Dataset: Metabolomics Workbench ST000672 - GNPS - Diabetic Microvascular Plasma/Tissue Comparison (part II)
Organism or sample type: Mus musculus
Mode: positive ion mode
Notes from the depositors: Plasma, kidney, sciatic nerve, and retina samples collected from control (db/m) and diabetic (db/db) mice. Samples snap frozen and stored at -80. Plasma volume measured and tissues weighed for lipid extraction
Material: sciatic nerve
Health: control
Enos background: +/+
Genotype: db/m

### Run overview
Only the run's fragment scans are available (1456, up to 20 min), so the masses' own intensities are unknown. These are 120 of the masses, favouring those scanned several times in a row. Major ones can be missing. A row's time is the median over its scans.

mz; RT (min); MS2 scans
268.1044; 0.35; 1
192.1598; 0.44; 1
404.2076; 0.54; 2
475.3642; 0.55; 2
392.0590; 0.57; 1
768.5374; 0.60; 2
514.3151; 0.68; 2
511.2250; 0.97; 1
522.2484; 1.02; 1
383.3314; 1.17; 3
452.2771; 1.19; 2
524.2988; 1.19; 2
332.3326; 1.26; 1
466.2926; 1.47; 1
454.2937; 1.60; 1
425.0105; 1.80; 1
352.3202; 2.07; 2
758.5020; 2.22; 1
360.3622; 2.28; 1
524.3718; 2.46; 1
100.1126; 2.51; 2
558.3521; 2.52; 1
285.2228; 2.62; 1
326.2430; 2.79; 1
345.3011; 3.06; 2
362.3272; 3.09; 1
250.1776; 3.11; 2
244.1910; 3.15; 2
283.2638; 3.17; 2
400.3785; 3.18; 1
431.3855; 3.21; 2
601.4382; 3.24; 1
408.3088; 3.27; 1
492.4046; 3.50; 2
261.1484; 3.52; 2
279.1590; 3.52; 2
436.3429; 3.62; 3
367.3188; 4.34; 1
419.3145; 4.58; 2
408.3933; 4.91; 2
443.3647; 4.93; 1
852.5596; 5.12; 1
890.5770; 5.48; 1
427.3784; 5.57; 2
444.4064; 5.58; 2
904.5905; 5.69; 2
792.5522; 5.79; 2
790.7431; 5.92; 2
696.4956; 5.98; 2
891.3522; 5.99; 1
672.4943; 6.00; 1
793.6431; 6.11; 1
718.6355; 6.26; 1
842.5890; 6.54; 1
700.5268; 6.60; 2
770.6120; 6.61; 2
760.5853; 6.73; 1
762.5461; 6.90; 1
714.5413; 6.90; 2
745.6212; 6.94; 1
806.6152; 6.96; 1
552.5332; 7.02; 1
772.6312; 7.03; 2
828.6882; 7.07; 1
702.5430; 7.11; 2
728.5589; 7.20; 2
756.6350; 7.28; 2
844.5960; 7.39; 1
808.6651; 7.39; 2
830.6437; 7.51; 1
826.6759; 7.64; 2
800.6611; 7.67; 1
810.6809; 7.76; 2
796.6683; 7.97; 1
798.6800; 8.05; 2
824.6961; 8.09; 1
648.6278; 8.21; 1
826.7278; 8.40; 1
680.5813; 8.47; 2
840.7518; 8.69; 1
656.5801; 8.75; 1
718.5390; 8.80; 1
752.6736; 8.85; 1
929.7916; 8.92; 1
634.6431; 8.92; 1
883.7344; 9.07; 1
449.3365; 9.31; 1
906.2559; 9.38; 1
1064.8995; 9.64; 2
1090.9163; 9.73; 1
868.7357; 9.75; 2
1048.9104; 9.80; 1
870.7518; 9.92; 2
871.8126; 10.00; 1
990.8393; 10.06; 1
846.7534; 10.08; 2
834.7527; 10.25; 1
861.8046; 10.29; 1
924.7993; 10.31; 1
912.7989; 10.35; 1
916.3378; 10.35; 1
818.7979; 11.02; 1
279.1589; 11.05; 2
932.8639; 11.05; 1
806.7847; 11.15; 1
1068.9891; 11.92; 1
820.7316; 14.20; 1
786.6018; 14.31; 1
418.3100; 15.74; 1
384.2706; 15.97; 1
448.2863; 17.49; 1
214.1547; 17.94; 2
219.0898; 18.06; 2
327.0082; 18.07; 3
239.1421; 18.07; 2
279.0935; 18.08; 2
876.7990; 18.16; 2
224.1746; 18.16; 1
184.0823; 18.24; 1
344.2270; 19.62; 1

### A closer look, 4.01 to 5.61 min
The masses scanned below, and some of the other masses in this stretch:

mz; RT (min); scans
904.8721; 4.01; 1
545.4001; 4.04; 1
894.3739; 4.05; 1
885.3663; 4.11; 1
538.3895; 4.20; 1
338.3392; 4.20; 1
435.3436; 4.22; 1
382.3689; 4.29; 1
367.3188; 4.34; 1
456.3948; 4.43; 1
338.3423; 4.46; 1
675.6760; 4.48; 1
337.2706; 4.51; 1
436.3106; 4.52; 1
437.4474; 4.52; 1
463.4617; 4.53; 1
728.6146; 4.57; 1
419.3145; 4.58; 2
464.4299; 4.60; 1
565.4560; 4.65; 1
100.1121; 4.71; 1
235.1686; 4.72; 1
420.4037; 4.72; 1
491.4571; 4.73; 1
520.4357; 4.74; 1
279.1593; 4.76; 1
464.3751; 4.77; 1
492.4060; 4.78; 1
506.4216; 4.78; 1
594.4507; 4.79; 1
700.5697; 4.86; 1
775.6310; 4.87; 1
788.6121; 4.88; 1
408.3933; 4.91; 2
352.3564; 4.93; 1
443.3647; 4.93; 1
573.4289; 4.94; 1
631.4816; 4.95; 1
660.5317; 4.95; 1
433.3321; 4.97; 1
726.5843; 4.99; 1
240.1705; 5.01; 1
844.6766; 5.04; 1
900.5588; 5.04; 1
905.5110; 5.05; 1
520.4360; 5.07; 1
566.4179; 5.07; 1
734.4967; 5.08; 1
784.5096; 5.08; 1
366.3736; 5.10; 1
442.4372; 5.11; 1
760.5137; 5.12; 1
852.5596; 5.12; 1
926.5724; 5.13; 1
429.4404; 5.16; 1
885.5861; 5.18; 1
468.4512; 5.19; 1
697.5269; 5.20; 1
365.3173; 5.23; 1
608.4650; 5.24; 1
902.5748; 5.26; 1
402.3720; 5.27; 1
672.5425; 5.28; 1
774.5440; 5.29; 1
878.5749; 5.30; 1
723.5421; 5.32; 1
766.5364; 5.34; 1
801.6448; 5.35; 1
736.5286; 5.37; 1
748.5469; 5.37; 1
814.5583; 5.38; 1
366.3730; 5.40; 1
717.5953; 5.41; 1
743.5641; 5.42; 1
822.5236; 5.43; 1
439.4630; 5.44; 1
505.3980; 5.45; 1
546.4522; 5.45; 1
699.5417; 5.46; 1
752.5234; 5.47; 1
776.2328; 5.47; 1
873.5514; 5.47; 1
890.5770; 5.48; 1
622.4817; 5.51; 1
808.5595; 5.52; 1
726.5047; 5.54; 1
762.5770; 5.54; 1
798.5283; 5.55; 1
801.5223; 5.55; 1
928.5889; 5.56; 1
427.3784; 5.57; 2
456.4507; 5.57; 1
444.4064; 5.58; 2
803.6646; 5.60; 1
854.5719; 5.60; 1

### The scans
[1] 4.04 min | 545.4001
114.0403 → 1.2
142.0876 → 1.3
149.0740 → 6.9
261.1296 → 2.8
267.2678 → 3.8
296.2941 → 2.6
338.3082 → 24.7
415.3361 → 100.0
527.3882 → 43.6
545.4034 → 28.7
Ion C29H57N2O5S+, likely [M+H]+ of C29H56N2O5S; structure open. Class: Fatty Acyls.
Peak formulas, by exact mass: m/z 149.0740 C5H13N2OS+; m/z 338.3082 C21H40NO2+; m/z 415.3361 C23H47N2O2S+; m/z 527.3882 C29H55N2O4S+; m/z 545.4034 C29H57N2O5S+ precursor
Structure candidates for C29H56N2O5S [M+H]+, most likely first: CCCCCCCCCCCCCCCCCC(=O)SCCNC(=O)CCNC(=O)C(O)C(C)(C)CO (in silico): 0.17; other: 0.83

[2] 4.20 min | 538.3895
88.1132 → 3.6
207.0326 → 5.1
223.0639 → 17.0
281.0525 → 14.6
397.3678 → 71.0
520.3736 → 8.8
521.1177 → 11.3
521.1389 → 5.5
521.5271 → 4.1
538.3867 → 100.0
A weak lead: LPE 22:0, C27H56NO7P, [M+H]+.
Peak formulas, by exact mass: m/z 88.1132 C5H14N+; m/z 397.3678 C25H49O3+; m/z 520.3736 C27H55NO6P+; m/z 538.3867 C27H57NO7P+ precursor

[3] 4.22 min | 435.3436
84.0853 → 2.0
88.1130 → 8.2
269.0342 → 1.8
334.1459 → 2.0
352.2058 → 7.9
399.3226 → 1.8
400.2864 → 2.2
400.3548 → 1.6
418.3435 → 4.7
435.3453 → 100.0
Ion formula probably C25H48NaO4+. This ion alone may not settle the call.

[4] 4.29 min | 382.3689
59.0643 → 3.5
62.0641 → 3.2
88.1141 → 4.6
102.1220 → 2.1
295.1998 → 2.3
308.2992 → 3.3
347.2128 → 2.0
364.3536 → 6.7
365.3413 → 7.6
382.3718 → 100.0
Ion formula probably C24H48NO2+.

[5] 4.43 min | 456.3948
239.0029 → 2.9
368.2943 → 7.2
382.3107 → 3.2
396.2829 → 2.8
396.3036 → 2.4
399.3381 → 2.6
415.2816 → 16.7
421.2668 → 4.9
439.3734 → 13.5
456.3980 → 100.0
Ion formula probably C29H50N3O+. A better scan would help confirm this.

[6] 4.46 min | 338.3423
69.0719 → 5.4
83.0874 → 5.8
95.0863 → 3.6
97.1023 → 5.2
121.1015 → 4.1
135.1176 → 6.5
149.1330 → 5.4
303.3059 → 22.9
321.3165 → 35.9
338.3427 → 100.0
Composition C22H44NO+; not identified further. Class: Fatty Acyls.
Peak formulas, by exact mass: m/z 95.0863 C7H11+; m/z 97.1023 C7H13+; m/z 121.1015 C9H13+; m/z 135.1176 C10H15+; m/z 149.1330 C11H17+; m/z 303.3059 C22H39+; m/z 321.3165 C22H41O+; m/z 338.3427 C22H44NO+ precursor

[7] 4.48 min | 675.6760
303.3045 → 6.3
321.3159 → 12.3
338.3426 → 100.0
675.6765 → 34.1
Composition C44H87N2O2+; not identified further. Class: Fatty Acyls.
Peak formulas, by exact mass: m/z 303.3045 C22H39+; m/z 321.3159 C22H41O+; m/z 338.3426 C22H44NO+; m/z 675.6765 C44H87N2O2+ precursor

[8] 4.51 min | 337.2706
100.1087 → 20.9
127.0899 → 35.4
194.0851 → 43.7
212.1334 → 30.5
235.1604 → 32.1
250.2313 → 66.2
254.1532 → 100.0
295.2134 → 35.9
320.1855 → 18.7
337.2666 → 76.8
Ion formula probably C21H37O3+. A better scan would help confirm this.

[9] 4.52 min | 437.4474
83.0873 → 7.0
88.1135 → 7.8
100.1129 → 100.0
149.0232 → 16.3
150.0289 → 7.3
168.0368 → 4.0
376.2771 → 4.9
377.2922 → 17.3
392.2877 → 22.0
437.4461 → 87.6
Ion formula probably C28H57N2O+. A better scan would help confirm this.
Peak formulas, by exact mass: m/z 100.1129 C6H14N+; m/z 437.4461 C28H57N2O+ precursor

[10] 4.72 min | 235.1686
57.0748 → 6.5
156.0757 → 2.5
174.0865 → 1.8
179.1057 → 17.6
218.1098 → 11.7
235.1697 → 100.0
Ion C15H23O2+, likely [M+H]+ of C15H22O2; structure open.

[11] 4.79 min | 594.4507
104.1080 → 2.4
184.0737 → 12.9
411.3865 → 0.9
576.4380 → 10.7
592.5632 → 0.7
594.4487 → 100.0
[M+H]+ of LPC 23:0, C31H64NO7P (rule-based lipid annotation).
Peak formulas, by exact mass: m/z 104.1080 C5H14NO+; m/z 184.0737 C5H15NO4P+; m/z 576.4380 C31H63NO6P+; m/z 594.4487 C31H65NO7P+ precursor

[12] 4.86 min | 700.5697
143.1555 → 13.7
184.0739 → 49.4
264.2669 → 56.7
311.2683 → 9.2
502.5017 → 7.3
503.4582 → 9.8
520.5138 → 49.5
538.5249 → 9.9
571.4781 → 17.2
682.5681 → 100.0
The fragments point to hexosylceramide: HexCer 18:1;O2/16:0, C40H77NO8, [M+H]+. Double-bond positions are not determined.
Peak formulas, by exact mass: m/z 502.5017 C34H64NO+

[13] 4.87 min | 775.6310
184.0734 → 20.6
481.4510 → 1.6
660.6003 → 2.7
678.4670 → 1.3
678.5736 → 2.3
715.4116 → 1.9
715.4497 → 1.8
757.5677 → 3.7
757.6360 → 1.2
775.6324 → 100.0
A weak lead: SM 38:1;O3, C43H87N2O7P, [M+H]+.
Peak formulas, by exact mass: m/z 184.0734 C5H15NO4P+; m/z 678.5736 C42H79O4P+•; m/z 775.6324 C43H88N2O7P+ precursor

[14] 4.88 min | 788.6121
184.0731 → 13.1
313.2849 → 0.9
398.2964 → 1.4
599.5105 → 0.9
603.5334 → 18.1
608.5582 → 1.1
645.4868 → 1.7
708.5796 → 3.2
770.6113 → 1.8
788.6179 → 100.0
PC 36:1, C44H86NO8P, [M+H]+; phosphatidylcholine by its class-specific fragments.
Peak formulas, by exact mass: m/z 184.0731 C5H15NO4P+; m/z 603.5334 C39H71O4+; m/z 645.4868 C36H70O7P+; m/z 770.6113 C44H85NO7P+; m/z 788.6179 C44H87NO8P+ precursor

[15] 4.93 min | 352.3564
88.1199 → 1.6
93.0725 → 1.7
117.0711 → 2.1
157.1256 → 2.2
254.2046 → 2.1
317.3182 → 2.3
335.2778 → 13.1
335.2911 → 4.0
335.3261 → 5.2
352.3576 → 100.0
Low-mass fragments fit 117.0711 C9H9+. Formula: undetermined. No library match.

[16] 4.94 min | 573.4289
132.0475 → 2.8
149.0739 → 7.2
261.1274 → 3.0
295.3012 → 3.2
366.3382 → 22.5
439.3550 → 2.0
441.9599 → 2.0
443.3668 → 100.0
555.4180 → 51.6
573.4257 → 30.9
Ion C31H61N2O5S+, likely [M+H]+ of C31H60N2O5S; structure open. Class: Fatty Acyls.
Peak formulas, by exact mass: m/z 149.0739 C5H13N2OS+; m/z 366.3382 C23H44NO2+; m/z 555.4180 C31H59N2O4S+; m/z 573.4257 C31H61N2O5S+ precursor
Structure candidates for C31H60N2O5S [M+H]+, most likely first: CCCCCCCCCCCCCCCCCCCC(=O)SCCNC(=O)CCNC(=O)C(O)C(C)(C)CO (in silico): 0.21; other: 0.79

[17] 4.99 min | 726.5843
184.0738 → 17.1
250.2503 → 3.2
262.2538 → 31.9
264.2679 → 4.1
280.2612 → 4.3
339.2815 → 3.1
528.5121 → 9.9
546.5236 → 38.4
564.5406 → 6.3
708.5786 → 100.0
Composition C42H80NO8+; not identified further. Class: Sphingolipids.
Peak formulas, by exact mass: m/z 262.2538 C18H32N+; m/z 264.2679 C18H34N+; m/z 546.5236 C36H68NO2+; m/z 708.5786 C42H78NO7+

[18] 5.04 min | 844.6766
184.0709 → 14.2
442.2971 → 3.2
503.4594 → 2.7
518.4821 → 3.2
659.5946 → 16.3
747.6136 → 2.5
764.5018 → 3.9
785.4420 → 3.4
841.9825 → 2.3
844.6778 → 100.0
Probably PC 40:1, C48H94NO8P, as [M+H]+.

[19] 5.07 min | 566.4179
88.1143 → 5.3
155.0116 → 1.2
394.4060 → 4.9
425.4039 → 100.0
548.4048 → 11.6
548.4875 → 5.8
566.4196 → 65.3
LPE 24:0, C29H60NO7P, [M+H]+; lysophosphatidylethanolamine by its class-specific fragments.
Peak formulas, by exact mass: m/z 394.4060 C26H52NO+; m/z 548.4048 C29H59NO6P+; m/z 566.4196 C29H61NO7P+ precursor

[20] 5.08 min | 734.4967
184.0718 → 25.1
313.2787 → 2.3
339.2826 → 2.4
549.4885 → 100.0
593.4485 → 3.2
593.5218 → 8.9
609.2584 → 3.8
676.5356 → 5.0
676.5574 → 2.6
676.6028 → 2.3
Fragments are those of a phosphatidylserine. Mass fits PS 32:1, C38H72NO10P, as [M+H]+.
Peak formulas, by exact mass: m/z 549.4885 C35H65O4+

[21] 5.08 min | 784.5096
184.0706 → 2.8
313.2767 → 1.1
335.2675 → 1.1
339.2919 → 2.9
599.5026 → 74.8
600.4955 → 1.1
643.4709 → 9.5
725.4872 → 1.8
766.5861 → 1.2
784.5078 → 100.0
[M+H]+ of PS 36:4, C42H74NO10P (rule-based lipid annotation).
Peak formulas, by exact mass: m/z 599.5026 C39H67O4+; m/z 643.4709 C36H68O7P+; m/z 784.5078 C42H75NO10P+ precursor

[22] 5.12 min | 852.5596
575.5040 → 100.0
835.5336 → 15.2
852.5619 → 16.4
Ion C43H83NO13P+, likely [M+NH4]+ of C43H79O13P; structure open. Class: Glycerophospholipids.
Peak formulas, by exact mass: m/z 575.5040 C37H67O4+; m/z 835.5336 C43H80O13P+; m/z 852.5619 C43H83NO13P+ precursor

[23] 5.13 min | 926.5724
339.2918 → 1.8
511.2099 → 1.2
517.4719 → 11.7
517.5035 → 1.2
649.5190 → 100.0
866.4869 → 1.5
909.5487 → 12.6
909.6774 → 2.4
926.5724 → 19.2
Lipid: PI 40:7 (C49H81O13P, [M+NH4]+).
Peak formulas, by exact mass: m/z 909.5487 C49H82O13P+; m/z 926.5724 C49H85NO13P+ precursor

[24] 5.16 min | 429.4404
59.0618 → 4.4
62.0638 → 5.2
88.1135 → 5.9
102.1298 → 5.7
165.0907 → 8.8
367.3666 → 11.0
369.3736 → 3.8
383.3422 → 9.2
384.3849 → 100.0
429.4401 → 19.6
Losses from the precursor: C2H7N to 384.3849. Ranked ion formulas (unconfirmed): C26H57N2O2+ 0.25. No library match.

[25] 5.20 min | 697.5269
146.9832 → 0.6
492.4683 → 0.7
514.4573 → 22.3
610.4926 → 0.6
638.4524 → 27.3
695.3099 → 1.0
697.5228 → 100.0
Lipid SM 32:1;O2 (C37H75N2O6P, [M+Na]+); chains and positions are not fixed.
Peak formulas, by exact mass: m/z 638.4524 C34H66NNaO6P+; m/z 697.5228 C37H75N2NaO6P+ precursor

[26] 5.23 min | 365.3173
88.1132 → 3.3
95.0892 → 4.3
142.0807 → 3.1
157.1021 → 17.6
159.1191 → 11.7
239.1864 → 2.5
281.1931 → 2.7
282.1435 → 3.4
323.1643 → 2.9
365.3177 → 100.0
Low-mass fragments fit 157.1021 C12H13+, 88.1132 C5H14N+. Formula: undetermined. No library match.

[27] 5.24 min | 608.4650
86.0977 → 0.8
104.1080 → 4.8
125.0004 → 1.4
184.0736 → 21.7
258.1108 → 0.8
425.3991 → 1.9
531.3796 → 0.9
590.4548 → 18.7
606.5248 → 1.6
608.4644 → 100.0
lysophosphatidylcholine; LPC 24:0; C32H66NO7P; [M+H]+.
Peak formulas, by exact mass: m/z 104.1080 C5H14NO+; m/z 125.0004 C2H6O4P+; m/z 184.0736 C5H15NO4P+; m/z 425.3991 C27H53O3+; m/z 531.3796 C29H56O6P+; m/z 590.4548 C32H65NO6P+; m/z 608.4644 C32H67NO7P+ precursor

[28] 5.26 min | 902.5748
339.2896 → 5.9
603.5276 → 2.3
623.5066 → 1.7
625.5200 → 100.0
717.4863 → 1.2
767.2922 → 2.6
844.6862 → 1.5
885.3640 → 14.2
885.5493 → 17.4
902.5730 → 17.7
Fragments are those of a phosphatidylinositol. Mass fits PI 38:5, C47H81O13P, as [M+NH4]+.
Peak formulas, by exact mass: m/z 339.2896 C21H39O3+; m/z 885.5493 C47H82O13P+; m/z 902.5730 C47H85NO13P+ precursor

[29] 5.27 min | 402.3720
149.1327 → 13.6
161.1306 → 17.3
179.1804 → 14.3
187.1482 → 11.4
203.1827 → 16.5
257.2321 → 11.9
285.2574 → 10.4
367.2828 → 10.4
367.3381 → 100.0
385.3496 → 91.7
Composition C27H48NO+; not identified further. Class: Steroids and steroid derivatives.
Peak formulas, by exact mass: m/z 149.1327 C11H17+; m/z 179.1804 C13H23+; m/z 187.1482 C14H19+; m/z 285.2574 C21H33+; m/z 367.3381 C27H43+; m/z 385.3496 C27H45O+

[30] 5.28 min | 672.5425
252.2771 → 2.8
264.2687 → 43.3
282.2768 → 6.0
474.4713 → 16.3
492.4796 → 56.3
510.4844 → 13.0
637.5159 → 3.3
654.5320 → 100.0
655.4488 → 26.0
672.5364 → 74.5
hexosylceramide; HexCer 18:1;O2/14:0; C38H73NO8; [M+H]+. Double-bond positions are not determined.
Peak formulas, by exact mass: m/z 264.2687 C18H34N+; m/z 474.4713 C32H60NO+; m/z 492.4796 C32H62NO2+; m/z 654.5320 C38H72NO7+; m/z 672.5364 C38H74NO8+ precursor

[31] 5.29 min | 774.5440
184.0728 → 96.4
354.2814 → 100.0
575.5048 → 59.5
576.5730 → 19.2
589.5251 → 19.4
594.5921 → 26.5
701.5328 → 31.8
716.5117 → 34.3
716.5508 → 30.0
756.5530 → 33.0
Formula only (level 4): ion C45H77NO7P+; adduct uncertain.
Peak formulas, by exact mass: m/z 184.0728 C5H15NO4P+; m/z 354.2814 C24H36NO+; m/z 575.5048 C37H67O4+; m/z 716.5117 C43H73O6P+•

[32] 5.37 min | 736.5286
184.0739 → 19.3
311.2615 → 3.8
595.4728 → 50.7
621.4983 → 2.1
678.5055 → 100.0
Ranked ion formulas (unconfirmed): C40H75NNaO9+ 0.12; C49H70NO4+ 0.09. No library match.

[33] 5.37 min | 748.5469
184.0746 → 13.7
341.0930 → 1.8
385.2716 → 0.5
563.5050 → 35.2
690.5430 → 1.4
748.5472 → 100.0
Probably PS O-34:1, C40H78NO9P, as [M+H]+.
Peak formulas, by exact mass: m/z 184.0746 C5H15NO4P+; m/z 563.5050 C36H67O4+; m/z 748.5472 C40H79NO9P+ precursor

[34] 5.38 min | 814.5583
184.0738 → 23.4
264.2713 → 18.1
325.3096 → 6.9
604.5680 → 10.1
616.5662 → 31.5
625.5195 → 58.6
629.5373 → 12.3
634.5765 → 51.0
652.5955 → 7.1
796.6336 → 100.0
Ion formula probably C44H81NO10P+. Class: Glycerophospholipids.
Peak formulas, by exact mass: m/z 184.0738 C5H15NO4P+; m/z 325.3096 C21H41O2+; m/z 604.5680 C39H74NO3+; m/z 616.5662 C40H74NO3+; m/z 629.5373 C37H73O7+; m/z 634.5765 C40H76NO4+

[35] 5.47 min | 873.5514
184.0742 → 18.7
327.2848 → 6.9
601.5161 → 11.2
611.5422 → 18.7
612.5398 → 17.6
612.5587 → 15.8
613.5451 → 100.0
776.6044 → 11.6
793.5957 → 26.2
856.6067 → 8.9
Probably PI 37:4, C46H81O13P, as [M+H]+. A better scan would help confirm this.
Peak formulas, by exact mass: m/z 611.5422 C41H71O3+

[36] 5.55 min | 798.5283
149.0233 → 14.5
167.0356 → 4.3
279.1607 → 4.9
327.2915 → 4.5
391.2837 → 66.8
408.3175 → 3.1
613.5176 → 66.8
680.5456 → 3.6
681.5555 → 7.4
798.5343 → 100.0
phosphatidylserine; PS 37:4; C43H76NO10P; [M+H]+.
Peak formulas, by exact mass: m/z 149.0233 C8H5O3+; m/z 279.1607 C16H23O4+; m/z 327.2915 C20H39O3+; m/z 391.2837 C24H39O4+; m/z 613.5176 C40H69O4+; m/z 680.5456 C40H74NO7+; m/z 798.5343 C43H77NO10P+ precursor

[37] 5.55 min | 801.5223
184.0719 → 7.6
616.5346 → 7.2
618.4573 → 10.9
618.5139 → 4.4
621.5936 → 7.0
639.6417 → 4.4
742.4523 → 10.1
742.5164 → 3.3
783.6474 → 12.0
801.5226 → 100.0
Ion formula probably C44H76NNaO8P+. What was isolated is the M+1 isotope of that ion.

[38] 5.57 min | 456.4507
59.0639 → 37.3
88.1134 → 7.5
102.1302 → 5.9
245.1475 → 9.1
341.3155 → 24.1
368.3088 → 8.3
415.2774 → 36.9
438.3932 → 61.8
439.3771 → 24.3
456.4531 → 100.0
Low-mass fragments fit 88.1134 C5H14N+. Formula: undetermined. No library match.

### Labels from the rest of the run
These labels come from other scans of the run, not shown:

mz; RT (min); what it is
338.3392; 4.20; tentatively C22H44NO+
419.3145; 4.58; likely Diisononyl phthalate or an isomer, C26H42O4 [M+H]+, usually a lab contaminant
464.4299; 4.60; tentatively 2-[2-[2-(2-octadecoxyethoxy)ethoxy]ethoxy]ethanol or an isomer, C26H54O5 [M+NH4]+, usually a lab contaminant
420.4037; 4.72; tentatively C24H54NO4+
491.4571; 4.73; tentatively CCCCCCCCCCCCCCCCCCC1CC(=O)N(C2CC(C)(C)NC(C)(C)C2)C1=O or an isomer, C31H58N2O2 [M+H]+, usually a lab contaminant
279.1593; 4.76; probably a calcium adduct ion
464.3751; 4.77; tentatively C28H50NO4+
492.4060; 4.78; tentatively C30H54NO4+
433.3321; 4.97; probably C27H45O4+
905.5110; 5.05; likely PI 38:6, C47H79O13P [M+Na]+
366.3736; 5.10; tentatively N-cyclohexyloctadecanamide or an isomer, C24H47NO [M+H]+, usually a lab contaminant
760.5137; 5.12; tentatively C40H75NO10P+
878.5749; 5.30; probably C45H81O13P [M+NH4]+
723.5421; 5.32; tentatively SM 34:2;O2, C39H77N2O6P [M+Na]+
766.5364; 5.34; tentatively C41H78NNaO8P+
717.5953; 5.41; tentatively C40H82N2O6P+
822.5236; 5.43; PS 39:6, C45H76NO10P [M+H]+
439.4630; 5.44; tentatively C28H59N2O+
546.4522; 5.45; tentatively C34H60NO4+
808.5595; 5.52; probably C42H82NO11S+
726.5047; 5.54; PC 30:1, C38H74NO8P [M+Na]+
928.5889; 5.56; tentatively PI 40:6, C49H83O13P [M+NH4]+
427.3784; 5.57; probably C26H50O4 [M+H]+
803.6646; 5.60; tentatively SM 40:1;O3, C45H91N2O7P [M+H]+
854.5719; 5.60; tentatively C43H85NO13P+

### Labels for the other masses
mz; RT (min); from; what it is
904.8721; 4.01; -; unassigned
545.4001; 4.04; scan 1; probably C29H56N2O5S [M+H]+
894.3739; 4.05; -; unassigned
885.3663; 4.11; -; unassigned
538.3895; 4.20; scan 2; tentatively LPE 22:0, C27H56NO7P [M+H]+
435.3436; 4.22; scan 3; tentatively C25H48NaO4+
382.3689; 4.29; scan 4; tentatively C24H48NO2+
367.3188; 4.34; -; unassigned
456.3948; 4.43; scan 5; tentatively C29H50N3O+
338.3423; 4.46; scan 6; C22H44NO+
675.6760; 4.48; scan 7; C44H87N2O2+
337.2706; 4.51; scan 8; tentatively C21H37O3+
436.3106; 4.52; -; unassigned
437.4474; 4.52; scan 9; tentatively C28H57N2O+
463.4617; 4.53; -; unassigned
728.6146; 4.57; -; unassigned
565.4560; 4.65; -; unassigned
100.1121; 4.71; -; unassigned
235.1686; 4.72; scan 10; probably C15H22O2 [M+H]+
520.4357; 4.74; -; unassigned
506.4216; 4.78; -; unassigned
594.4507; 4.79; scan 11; LPC 23:0, C31H64NO7P [M+H]+
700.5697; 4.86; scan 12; HexCer 18:1;O2/16:0, C40H77NO8 [M+H]+
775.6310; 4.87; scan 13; tentatively SM 38:1;O3, C43H87N2O7P [M+H]+
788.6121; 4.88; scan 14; PC 36:1, C44H86NO8P [M+H]+
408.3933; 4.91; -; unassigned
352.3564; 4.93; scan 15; unassigned
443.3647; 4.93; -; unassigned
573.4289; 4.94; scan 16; probably C31H60N2O5S [M+H]+
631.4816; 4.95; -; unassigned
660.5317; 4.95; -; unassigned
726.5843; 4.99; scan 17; C42H80NO8+
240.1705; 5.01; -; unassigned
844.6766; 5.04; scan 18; likely PC 40:1, C48H94NO8P [M+H]+
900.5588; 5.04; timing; probably [M+NH4]+ of the molecule that gives 905.5110 (likely PI 38:6)
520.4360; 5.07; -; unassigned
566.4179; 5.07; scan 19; LPE 24:0, C29H60NO7P [M+H]+
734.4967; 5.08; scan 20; PS 32:1, C38H72NO10P [M+H]+
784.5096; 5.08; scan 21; PS 36:4, C42H74NO10P [M+H]+
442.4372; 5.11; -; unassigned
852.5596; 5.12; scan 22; probably C43H79O13P [M+NH4]+
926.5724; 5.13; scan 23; PI 40:7, C49H81O13P [M+NH4]+
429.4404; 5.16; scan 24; unassigned
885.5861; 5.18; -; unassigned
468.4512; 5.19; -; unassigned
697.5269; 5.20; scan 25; SM 32:1;O2, C37H75N2O6P [M+Na]+
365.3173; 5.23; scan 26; unassigned
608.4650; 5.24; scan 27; LPC 24:0, C32H66NO7P [M+H]+
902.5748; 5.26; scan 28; PI 38:5, C47H81O13P [M+NH4]+
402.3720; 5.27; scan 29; C27H48NO+
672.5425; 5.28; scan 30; HexCer 18:1;O2/14:0, C38H73NO8 [M+H]+
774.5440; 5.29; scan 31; C45H77NO7P+
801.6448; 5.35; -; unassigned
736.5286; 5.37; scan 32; unassigned
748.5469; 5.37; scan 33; likely PS O-34:1, C40H78NO9P [M+H]+
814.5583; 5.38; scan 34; tentatively C44H81NO10P+
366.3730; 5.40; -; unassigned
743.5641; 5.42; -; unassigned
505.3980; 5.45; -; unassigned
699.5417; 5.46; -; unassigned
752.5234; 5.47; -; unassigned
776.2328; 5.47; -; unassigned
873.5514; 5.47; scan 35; likely PI 37:4, C46H81O13P [M+H]+
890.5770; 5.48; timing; probably [M+NH4]+ of the molecule that gives 873.5514 (likely PI 37:4)
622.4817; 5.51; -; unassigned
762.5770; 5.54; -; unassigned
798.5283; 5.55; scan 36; PS 37:4, C43H76NO10P [M+H]+
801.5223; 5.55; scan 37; perhaps an isotope peak of C44H76NNaO8P+
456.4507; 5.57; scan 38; unassigned
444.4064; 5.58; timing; probably [M+NH4]+ of the molecule that gives 427.3784 (C26H50O4)

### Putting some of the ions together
- At 5.05 min, 2 masses probably come from one molecule, likely PI 38:6 (C47H79O13P): 905.5110 [M+Na]+ and 900.5588 [M+NH4]+.
- At 5.47 min, 2 masses probably come from one molecule, likely PI 37:4 (C46H81O13P): 873.5514 [M+H]+ and 890.5770 [M+NH4]+.
- At 5.57 min, 2 masses probably come from one molecule, C26H50O4: 427.3784 [M+H]+ and 444.4064 [M+NH4]+.